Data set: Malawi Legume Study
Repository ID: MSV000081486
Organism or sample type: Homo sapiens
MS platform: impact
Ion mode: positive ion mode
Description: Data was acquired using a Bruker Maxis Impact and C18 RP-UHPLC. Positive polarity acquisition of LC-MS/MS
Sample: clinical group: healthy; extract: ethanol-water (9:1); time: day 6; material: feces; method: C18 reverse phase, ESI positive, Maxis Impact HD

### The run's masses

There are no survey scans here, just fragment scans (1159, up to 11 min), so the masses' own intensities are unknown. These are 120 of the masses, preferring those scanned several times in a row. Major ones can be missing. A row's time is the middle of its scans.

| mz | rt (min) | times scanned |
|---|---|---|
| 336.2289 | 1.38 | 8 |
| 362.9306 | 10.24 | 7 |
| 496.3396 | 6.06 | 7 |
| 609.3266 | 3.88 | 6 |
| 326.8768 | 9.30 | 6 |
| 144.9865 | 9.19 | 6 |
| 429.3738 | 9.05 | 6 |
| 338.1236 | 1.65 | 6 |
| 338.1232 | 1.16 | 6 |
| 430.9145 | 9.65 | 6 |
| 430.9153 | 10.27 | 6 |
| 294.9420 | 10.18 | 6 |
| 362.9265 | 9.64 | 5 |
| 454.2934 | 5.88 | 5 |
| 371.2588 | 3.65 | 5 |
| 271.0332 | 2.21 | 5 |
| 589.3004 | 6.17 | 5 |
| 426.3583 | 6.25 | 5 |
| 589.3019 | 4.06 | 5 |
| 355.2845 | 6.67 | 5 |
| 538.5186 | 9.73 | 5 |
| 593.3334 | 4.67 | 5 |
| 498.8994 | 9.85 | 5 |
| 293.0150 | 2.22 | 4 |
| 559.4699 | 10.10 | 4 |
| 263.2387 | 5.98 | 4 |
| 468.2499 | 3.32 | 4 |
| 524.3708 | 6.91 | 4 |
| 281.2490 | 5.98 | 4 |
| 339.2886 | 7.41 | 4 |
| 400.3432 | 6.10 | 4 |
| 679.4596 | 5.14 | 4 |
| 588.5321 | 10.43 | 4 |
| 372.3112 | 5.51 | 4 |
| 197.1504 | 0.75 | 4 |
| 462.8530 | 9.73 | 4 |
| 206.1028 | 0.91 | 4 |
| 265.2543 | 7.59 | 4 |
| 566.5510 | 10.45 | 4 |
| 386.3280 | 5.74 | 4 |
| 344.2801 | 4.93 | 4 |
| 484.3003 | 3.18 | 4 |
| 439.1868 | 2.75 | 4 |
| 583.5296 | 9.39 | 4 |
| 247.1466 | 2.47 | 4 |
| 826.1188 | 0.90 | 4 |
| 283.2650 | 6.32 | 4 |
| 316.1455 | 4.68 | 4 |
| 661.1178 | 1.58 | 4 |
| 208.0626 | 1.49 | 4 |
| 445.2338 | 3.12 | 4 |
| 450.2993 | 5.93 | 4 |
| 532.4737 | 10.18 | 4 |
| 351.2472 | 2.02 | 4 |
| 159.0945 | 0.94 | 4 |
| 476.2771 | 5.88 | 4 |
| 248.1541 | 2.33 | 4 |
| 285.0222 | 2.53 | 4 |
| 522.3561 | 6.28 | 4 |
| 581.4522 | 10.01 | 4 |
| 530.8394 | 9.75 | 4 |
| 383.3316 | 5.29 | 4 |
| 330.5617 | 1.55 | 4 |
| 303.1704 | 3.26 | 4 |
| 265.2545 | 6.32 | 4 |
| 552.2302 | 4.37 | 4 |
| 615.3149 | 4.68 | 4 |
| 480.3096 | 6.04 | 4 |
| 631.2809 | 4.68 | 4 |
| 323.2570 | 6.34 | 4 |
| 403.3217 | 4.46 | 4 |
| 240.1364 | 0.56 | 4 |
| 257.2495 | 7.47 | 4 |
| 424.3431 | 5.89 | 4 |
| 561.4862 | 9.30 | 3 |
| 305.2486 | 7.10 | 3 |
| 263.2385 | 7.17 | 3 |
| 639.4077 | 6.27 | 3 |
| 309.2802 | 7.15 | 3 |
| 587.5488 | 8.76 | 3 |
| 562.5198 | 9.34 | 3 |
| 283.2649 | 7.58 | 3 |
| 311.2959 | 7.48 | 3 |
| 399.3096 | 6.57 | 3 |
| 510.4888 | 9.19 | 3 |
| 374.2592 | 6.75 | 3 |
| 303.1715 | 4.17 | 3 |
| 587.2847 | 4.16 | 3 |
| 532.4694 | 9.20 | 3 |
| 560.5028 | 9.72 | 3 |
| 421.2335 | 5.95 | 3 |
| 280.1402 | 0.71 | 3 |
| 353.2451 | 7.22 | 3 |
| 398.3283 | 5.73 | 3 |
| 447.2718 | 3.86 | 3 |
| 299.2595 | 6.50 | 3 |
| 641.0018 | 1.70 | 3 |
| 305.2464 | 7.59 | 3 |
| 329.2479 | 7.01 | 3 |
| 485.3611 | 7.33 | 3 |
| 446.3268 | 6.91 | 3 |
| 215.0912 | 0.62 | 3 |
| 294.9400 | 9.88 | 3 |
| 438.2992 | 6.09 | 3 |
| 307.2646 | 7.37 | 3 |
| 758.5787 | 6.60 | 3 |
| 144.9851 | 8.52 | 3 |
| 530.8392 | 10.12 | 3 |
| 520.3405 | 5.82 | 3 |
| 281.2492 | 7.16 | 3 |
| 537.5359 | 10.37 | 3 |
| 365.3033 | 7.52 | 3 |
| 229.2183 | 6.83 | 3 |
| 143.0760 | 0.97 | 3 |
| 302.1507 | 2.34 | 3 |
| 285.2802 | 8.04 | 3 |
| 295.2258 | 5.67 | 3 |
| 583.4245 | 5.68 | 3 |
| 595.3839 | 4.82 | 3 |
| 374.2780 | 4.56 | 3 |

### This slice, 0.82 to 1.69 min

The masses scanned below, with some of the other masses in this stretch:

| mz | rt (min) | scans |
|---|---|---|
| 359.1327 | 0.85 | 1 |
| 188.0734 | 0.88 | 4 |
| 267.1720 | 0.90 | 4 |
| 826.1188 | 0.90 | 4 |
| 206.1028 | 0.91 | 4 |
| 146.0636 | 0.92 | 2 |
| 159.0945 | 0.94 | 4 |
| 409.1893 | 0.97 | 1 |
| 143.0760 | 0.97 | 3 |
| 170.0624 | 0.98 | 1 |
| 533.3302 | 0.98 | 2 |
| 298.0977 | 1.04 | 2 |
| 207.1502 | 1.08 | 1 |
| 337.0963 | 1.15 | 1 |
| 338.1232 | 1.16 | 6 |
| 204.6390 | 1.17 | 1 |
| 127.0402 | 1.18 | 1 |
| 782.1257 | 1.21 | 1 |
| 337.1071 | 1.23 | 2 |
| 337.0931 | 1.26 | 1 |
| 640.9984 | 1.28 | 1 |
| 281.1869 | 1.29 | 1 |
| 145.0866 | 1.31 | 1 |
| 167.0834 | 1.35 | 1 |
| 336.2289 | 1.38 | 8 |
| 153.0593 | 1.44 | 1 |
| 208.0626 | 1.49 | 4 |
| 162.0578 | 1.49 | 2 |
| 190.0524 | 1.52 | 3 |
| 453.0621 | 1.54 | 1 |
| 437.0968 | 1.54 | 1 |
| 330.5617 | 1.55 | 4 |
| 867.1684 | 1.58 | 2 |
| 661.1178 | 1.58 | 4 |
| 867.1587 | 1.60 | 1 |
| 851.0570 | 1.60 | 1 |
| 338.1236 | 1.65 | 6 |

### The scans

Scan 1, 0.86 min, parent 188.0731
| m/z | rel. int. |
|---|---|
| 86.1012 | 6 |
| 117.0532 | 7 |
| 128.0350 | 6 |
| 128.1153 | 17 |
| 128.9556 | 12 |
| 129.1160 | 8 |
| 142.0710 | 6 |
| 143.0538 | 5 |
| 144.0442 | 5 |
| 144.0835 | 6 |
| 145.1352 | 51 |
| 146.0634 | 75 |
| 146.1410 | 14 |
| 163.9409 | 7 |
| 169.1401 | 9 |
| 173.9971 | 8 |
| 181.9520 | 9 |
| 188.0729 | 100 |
Ion formula probably C8H14NO2S+. A better scan would help confirm this.

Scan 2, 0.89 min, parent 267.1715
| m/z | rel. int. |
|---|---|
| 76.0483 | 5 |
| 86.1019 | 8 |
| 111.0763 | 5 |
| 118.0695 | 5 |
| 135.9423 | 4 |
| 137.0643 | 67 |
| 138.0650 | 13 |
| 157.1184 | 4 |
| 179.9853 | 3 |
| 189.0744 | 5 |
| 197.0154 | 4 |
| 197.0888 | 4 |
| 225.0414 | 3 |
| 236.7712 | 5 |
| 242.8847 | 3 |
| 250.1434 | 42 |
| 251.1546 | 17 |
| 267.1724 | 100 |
Ion formula C14H23N2O3+; adduct and structure open. A better scan would help confirm this.

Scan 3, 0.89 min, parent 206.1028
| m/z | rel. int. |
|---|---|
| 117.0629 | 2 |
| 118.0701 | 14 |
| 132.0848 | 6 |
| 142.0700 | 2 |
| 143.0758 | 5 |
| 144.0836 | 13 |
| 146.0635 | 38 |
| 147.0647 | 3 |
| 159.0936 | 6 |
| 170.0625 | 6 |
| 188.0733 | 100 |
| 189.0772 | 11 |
Ion formula probably C8H16NO5+. The call may need more than this one scan. Much of the strong signal is not assigned to this ion.

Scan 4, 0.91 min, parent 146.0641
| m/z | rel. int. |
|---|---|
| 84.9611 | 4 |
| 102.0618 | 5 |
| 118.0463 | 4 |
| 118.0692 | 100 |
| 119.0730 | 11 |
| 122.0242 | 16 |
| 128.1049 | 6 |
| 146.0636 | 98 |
Ion formula probably C6H12NOS+. Estimated probability 0.73.
Assigned peaks: 118.0692 = C5H12NS+ (CO lost); 146.0636 = precursor

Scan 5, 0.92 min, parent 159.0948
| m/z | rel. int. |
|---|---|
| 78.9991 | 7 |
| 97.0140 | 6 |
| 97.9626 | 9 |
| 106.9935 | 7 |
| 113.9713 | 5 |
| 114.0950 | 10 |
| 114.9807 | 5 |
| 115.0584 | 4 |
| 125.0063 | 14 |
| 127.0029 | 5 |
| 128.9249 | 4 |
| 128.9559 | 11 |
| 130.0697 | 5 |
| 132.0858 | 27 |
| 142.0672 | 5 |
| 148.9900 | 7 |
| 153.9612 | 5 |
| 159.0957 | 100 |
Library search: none. Formula: undetermined. Mass differences fit NH3 to 142.0672.

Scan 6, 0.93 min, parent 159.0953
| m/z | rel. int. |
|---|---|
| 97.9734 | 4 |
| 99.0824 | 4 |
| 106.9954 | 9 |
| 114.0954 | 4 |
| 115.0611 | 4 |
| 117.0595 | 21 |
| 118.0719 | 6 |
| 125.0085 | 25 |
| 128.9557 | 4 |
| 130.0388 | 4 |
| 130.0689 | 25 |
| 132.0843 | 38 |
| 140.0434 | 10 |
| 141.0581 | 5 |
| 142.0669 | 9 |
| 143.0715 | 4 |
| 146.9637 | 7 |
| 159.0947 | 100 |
Ion formula probably C7H15N2S+.

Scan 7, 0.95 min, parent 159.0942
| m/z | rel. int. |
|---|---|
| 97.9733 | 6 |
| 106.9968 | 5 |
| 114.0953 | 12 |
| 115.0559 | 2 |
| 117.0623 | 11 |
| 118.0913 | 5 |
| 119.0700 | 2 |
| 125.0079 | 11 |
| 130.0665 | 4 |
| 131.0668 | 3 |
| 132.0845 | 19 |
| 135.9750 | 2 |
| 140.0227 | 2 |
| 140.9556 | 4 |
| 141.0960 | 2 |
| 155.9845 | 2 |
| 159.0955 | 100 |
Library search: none. Formula: undetermined. Small ions: 130.0665 C9H8N+.

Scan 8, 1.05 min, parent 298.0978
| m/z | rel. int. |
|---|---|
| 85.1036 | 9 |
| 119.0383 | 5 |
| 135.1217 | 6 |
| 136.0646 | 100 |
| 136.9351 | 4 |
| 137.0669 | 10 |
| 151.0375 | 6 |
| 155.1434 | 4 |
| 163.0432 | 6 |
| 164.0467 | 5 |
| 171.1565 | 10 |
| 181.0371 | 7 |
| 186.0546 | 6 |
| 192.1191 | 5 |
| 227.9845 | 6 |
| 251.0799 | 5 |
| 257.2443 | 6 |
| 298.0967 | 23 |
C11H16N5O3S+; most likely C11H15N5O3S as [M+H]+. No structure assigned. Estimated probability 0.84.
Structure candidates for C11H15N5O3S [M+H]+, most likely first: 0.26 5'-methylthioadenosine, CSCC1OC(n2cnc3c(N)ncnc32)C(O)C1O; 0.12 CSC1C(O)C(CO)OC1n1cnc2c(N)ncnc21; 0.05 CC1(n2cnc3c(N)ncnc32)OC(CO)C(O)C1S; 0.57 other
Assigned peaks: 163.0432 = C6H11O3S+; 181.0371 = C6H5N4O3+; 298.0967 = precursor

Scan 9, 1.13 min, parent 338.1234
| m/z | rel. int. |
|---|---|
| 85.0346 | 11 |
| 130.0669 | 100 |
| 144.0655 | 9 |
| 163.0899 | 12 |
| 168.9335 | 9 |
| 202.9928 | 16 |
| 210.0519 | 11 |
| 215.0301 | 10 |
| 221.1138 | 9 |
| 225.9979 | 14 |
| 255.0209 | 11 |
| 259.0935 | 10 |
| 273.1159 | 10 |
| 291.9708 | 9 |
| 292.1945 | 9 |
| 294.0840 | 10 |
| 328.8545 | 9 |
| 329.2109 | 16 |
Ion formula probably C16H20NO7+. A better scan would help confirm this.

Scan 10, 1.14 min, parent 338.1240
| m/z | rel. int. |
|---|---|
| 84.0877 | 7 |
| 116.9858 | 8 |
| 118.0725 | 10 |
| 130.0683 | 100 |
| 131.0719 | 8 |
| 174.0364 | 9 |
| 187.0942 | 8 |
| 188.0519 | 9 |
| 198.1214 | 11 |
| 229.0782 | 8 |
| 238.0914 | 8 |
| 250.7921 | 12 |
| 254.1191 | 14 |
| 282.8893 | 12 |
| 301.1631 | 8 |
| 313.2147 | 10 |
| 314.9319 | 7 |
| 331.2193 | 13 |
Ion formula probably C16H20NO7+. A better scan would help confirm this.

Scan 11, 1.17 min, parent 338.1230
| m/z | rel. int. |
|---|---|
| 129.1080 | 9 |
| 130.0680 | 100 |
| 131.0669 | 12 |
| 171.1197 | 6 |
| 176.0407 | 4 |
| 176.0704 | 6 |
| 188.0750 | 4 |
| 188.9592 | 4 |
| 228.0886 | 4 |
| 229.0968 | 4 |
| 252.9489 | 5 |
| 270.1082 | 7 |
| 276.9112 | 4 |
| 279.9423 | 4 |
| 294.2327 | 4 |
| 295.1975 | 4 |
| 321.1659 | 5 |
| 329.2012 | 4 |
Ion formula probably C16H20NO7+.

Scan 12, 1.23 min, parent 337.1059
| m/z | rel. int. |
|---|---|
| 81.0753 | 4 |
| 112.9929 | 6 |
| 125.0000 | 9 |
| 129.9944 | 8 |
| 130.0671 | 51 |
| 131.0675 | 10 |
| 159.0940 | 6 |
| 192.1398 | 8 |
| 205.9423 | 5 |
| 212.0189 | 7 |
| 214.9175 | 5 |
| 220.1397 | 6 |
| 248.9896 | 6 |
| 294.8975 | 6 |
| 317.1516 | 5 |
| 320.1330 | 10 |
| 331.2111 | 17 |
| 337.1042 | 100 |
Ion formula probably C18H18NaO5+. This ion alone may not settle the call.

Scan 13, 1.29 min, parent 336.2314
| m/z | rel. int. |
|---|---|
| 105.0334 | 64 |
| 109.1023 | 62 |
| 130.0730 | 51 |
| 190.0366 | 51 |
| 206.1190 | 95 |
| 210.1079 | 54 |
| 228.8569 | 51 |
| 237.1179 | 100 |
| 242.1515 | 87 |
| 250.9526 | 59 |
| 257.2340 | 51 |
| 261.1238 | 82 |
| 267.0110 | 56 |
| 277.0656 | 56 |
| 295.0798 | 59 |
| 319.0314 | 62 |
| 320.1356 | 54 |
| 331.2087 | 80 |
Ion formula probably C18H30N3O3+. A better scan would help confirm this. Much of the strong signal is not assigned to this ion.

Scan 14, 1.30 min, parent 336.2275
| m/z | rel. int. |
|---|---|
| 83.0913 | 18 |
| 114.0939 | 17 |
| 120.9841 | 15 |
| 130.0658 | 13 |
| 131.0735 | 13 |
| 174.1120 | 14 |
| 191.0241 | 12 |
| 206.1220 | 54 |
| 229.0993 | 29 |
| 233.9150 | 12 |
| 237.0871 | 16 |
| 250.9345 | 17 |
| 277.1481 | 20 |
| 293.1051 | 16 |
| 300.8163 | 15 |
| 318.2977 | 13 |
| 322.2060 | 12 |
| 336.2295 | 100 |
Ion formula C18H30N3O3+; adduct and structure open. A better scan would help confirm this. Much of the strong signal is not assigned to this ion.

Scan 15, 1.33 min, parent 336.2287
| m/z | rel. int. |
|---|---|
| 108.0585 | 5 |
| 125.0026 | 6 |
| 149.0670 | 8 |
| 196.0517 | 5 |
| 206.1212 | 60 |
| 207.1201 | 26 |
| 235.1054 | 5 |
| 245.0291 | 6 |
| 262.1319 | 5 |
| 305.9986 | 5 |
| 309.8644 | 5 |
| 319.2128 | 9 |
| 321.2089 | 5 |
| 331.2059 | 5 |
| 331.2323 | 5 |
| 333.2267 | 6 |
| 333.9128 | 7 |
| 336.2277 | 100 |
Ion formula C18H30N3O3+; adduct and structure open. A better scan would help confirm this.

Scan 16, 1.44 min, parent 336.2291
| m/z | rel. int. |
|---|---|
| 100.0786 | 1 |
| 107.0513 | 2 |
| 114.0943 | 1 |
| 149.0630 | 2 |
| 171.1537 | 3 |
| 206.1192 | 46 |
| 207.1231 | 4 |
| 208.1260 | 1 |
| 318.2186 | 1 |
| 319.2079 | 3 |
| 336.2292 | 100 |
C18H30N3O3+; most likely C18H29N3O3 as [M+H]+. No structure assigned. A better scan would help confirm this. Estimated probability 0.77.
Assigned peaks: 206.1192 = C12H16NO2+; 336.2292 = precursor

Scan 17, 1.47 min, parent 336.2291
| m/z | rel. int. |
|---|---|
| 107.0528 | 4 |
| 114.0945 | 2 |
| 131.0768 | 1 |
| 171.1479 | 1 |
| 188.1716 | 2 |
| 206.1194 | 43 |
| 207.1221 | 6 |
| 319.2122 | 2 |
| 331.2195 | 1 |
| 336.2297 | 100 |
Ion formula probably C18H30N3O3+. A better scan would help confirm this.

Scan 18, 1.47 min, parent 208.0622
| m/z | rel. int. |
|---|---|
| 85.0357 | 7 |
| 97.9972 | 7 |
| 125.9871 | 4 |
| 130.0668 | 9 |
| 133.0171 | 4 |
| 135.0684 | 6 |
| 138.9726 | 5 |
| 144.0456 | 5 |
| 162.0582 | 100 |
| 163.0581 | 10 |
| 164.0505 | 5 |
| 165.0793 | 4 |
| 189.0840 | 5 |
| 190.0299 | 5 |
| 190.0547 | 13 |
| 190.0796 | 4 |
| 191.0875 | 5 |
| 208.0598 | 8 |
Ion formula probably C10H10NO4+. A better scan would help confirm this.

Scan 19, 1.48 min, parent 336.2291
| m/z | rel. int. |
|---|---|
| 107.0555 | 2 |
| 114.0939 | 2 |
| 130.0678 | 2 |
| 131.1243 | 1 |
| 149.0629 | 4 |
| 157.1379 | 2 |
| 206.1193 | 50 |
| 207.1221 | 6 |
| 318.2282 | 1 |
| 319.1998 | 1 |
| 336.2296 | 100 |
Ion formula probably C18H30N3O3+. A better scan would help confirm this. Estimated probability 0.69.
Assigned peaks: 206.1193 = C12H16NO2+; 336.2296 = precursor

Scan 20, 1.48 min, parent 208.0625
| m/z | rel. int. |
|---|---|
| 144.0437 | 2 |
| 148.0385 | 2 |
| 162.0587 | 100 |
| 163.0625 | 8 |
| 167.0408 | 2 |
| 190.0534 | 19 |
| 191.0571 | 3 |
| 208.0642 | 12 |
Ion formula probably C7H14NO4S+. A better scan would help confirm this. Estimated probability 0.75.
Assigned peaks: 162.0587 = C6H12NO2S+ (CH2O2 lost); 190.0534 = C7H12NO3S+ (H2O lost); 208.0642 = precursor

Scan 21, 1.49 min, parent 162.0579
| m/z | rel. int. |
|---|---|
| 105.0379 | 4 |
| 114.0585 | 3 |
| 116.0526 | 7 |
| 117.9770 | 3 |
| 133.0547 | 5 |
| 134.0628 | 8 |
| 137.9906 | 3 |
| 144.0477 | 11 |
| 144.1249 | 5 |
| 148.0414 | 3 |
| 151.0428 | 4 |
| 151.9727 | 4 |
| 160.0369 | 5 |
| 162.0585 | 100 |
C6H12NO2S+; most likely C6H11NO2S as [M+H]+. No structure assigned. Estimated probability 0.92.
Assigned peaks: 105.0379 = C4H9OS+ (C2H3NO lost); 116.0526 = C5H10NS+ (CH2O2 lost); 134.0628 = C5H12NOS+ (CO lost); 144.0477 = C6H10NOS+ (H2O lost); 162.0585 = precursor

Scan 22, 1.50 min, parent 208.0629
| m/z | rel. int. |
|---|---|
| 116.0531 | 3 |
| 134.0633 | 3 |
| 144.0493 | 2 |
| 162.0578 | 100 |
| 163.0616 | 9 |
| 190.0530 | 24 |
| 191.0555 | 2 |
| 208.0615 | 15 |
C7H14NO4S+; most likely C7H13NO4S as [M+H]+. No structure assigned. Estimated probability 0.75.
Assigned peaks: 162.0578 = C6H12NO2S+ (CH2O2 lost); 190.0530 = C7H12NO3S+ (H2O lost); 208.0615 = precursor

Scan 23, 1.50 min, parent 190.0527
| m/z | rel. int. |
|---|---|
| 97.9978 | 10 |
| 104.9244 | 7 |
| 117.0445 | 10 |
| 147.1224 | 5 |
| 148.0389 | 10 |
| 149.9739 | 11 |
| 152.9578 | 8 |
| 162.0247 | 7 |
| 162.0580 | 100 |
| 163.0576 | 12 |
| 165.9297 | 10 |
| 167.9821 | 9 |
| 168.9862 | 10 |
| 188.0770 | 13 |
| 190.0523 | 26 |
Elutes with scan 22, and together they fit one molecule, C7H13NO4S, as [M+H]+ there and [M+H-H2O]+ here. So this ion is probably C7H12NO3S+.
Structure candidates for C7H11NO3S [M+H]+, most likely first: 0.10 CC(NC1CCSC1=O)C(=O)O; 0.09 CC1(C)SCC(C(=O)O)N1C=O; 0.04 3-[formyl(methyl)amino]thiolane-3-carboxylic acid, CN(C=O)C1(C(=O)O)CCSC1; 0.03 3-formyl-5,5-dimethyl-1,3-thiazolidine-4-carboxylic acid, CC1(C)SCN(C=O)C1C(=O)O; 0.03 6,6-dimethyl-5-oxothiomorpholine-3-carboxylic acid, CC1(C)SCC(C(=O)O)NC1=O; 0.71 other
Assigned peaks: 162.0580 = C6H12NO2S+ (CO lost); 190.0523 = precursor

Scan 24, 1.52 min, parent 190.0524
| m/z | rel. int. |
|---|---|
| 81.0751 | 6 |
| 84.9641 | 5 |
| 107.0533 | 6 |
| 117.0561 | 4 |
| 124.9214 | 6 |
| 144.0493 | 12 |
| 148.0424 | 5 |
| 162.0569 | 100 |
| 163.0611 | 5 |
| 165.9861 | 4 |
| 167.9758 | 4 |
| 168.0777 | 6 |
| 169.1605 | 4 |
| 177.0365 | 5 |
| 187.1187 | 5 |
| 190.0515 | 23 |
Appears at about the same time as scan 22, and together they fit one molecule, C7H13NO4S, as [M+H]+ there and [M+H-H2O]+ here. The ion is then C7H12NO3S+.

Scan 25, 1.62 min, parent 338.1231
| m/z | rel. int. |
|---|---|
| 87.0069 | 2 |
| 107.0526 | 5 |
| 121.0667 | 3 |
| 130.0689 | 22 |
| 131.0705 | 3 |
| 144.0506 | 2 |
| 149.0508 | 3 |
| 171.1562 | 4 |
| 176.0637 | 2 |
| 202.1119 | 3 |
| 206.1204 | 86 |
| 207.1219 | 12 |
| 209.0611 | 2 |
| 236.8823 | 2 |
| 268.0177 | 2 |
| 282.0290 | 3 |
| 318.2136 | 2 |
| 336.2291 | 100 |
Ion formula probably C16H20NO7+. A better scan would help confirm this. Much of the strong signal is not assigned to this ion.

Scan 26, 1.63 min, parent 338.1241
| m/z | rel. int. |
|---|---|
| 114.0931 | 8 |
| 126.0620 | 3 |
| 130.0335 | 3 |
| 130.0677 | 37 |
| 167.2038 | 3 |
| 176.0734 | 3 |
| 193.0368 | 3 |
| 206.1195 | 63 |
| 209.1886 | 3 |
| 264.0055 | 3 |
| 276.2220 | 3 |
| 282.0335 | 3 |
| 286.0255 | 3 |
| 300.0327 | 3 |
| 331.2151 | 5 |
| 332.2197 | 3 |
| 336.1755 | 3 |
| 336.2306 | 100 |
Ion formula probably C16H20NO7+. A better scan would help confirm this.

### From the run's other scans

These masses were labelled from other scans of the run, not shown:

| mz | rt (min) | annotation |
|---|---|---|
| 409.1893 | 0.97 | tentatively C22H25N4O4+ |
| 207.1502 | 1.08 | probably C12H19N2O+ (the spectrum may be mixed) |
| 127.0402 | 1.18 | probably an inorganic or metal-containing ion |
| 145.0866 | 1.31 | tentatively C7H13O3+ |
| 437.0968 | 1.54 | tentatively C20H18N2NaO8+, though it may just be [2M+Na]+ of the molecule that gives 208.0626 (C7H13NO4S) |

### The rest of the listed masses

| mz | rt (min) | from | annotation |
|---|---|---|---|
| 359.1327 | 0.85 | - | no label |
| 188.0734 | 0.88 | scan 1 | tentatively C8H14NO2S+ |
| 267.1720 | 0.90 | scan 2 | probably C14H23N2O3+ |
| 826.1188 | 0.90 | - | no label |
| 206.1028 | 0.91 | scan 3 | tentatively C8H16NO5+ (the spectrum may be mixed) |
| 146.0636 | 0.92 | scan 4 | tentatively C6H12NOS+ |
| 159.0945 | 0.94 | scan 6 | tentatively C7H15N2S+ |
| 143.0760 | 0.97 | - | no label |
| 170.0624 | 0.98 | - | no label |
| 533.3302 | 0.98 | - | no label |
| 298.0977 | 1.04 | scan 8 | probably C11H15N5O3S [M+H]+ |
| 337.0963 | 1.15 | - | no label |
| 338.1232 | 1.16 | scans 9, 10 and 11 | tentatively C16H20NO7+ |
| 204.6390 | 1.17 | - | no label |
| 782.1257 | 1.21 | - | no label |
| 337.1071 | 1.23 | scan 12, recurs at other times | tentatively C18H18NaO5+ (perhaps background, or a peak's tail) |
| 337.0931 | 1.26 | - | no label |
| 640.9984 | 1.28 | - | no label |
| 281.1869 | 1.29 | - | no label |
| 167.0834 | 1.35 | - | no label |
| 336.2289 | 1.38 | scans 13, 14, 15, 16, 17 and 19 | probably C18H29N3O3 [M+H]+ |
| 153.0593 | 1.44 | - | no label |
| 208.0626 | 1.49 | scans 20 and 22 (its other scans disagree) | probably C7H13NO4S [M+H]+ |
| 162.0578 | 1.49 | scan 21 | probably C6H11NO2S [M+H]+ |
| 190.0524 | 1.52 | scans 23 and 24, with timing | probably [M+H-H2O]+ of the molecule that gives 208.0626 (C7H13NO4S) |
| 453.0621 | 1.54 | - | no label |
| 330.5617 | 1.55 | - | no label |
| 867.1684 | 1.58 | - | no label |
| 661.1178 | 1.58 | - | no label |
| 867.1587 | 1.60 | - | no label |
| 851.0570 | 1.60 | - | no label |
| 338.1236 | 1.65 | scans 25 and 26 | tentatively C16H20NO7+ (the spectrum may be mixed) |

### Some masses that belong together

- At 1.49 min, 2 masses probably come from one molecule, C7H13NO4S: 208.0626 [M+H]+ and 190.0524 [M+H-H2O]+.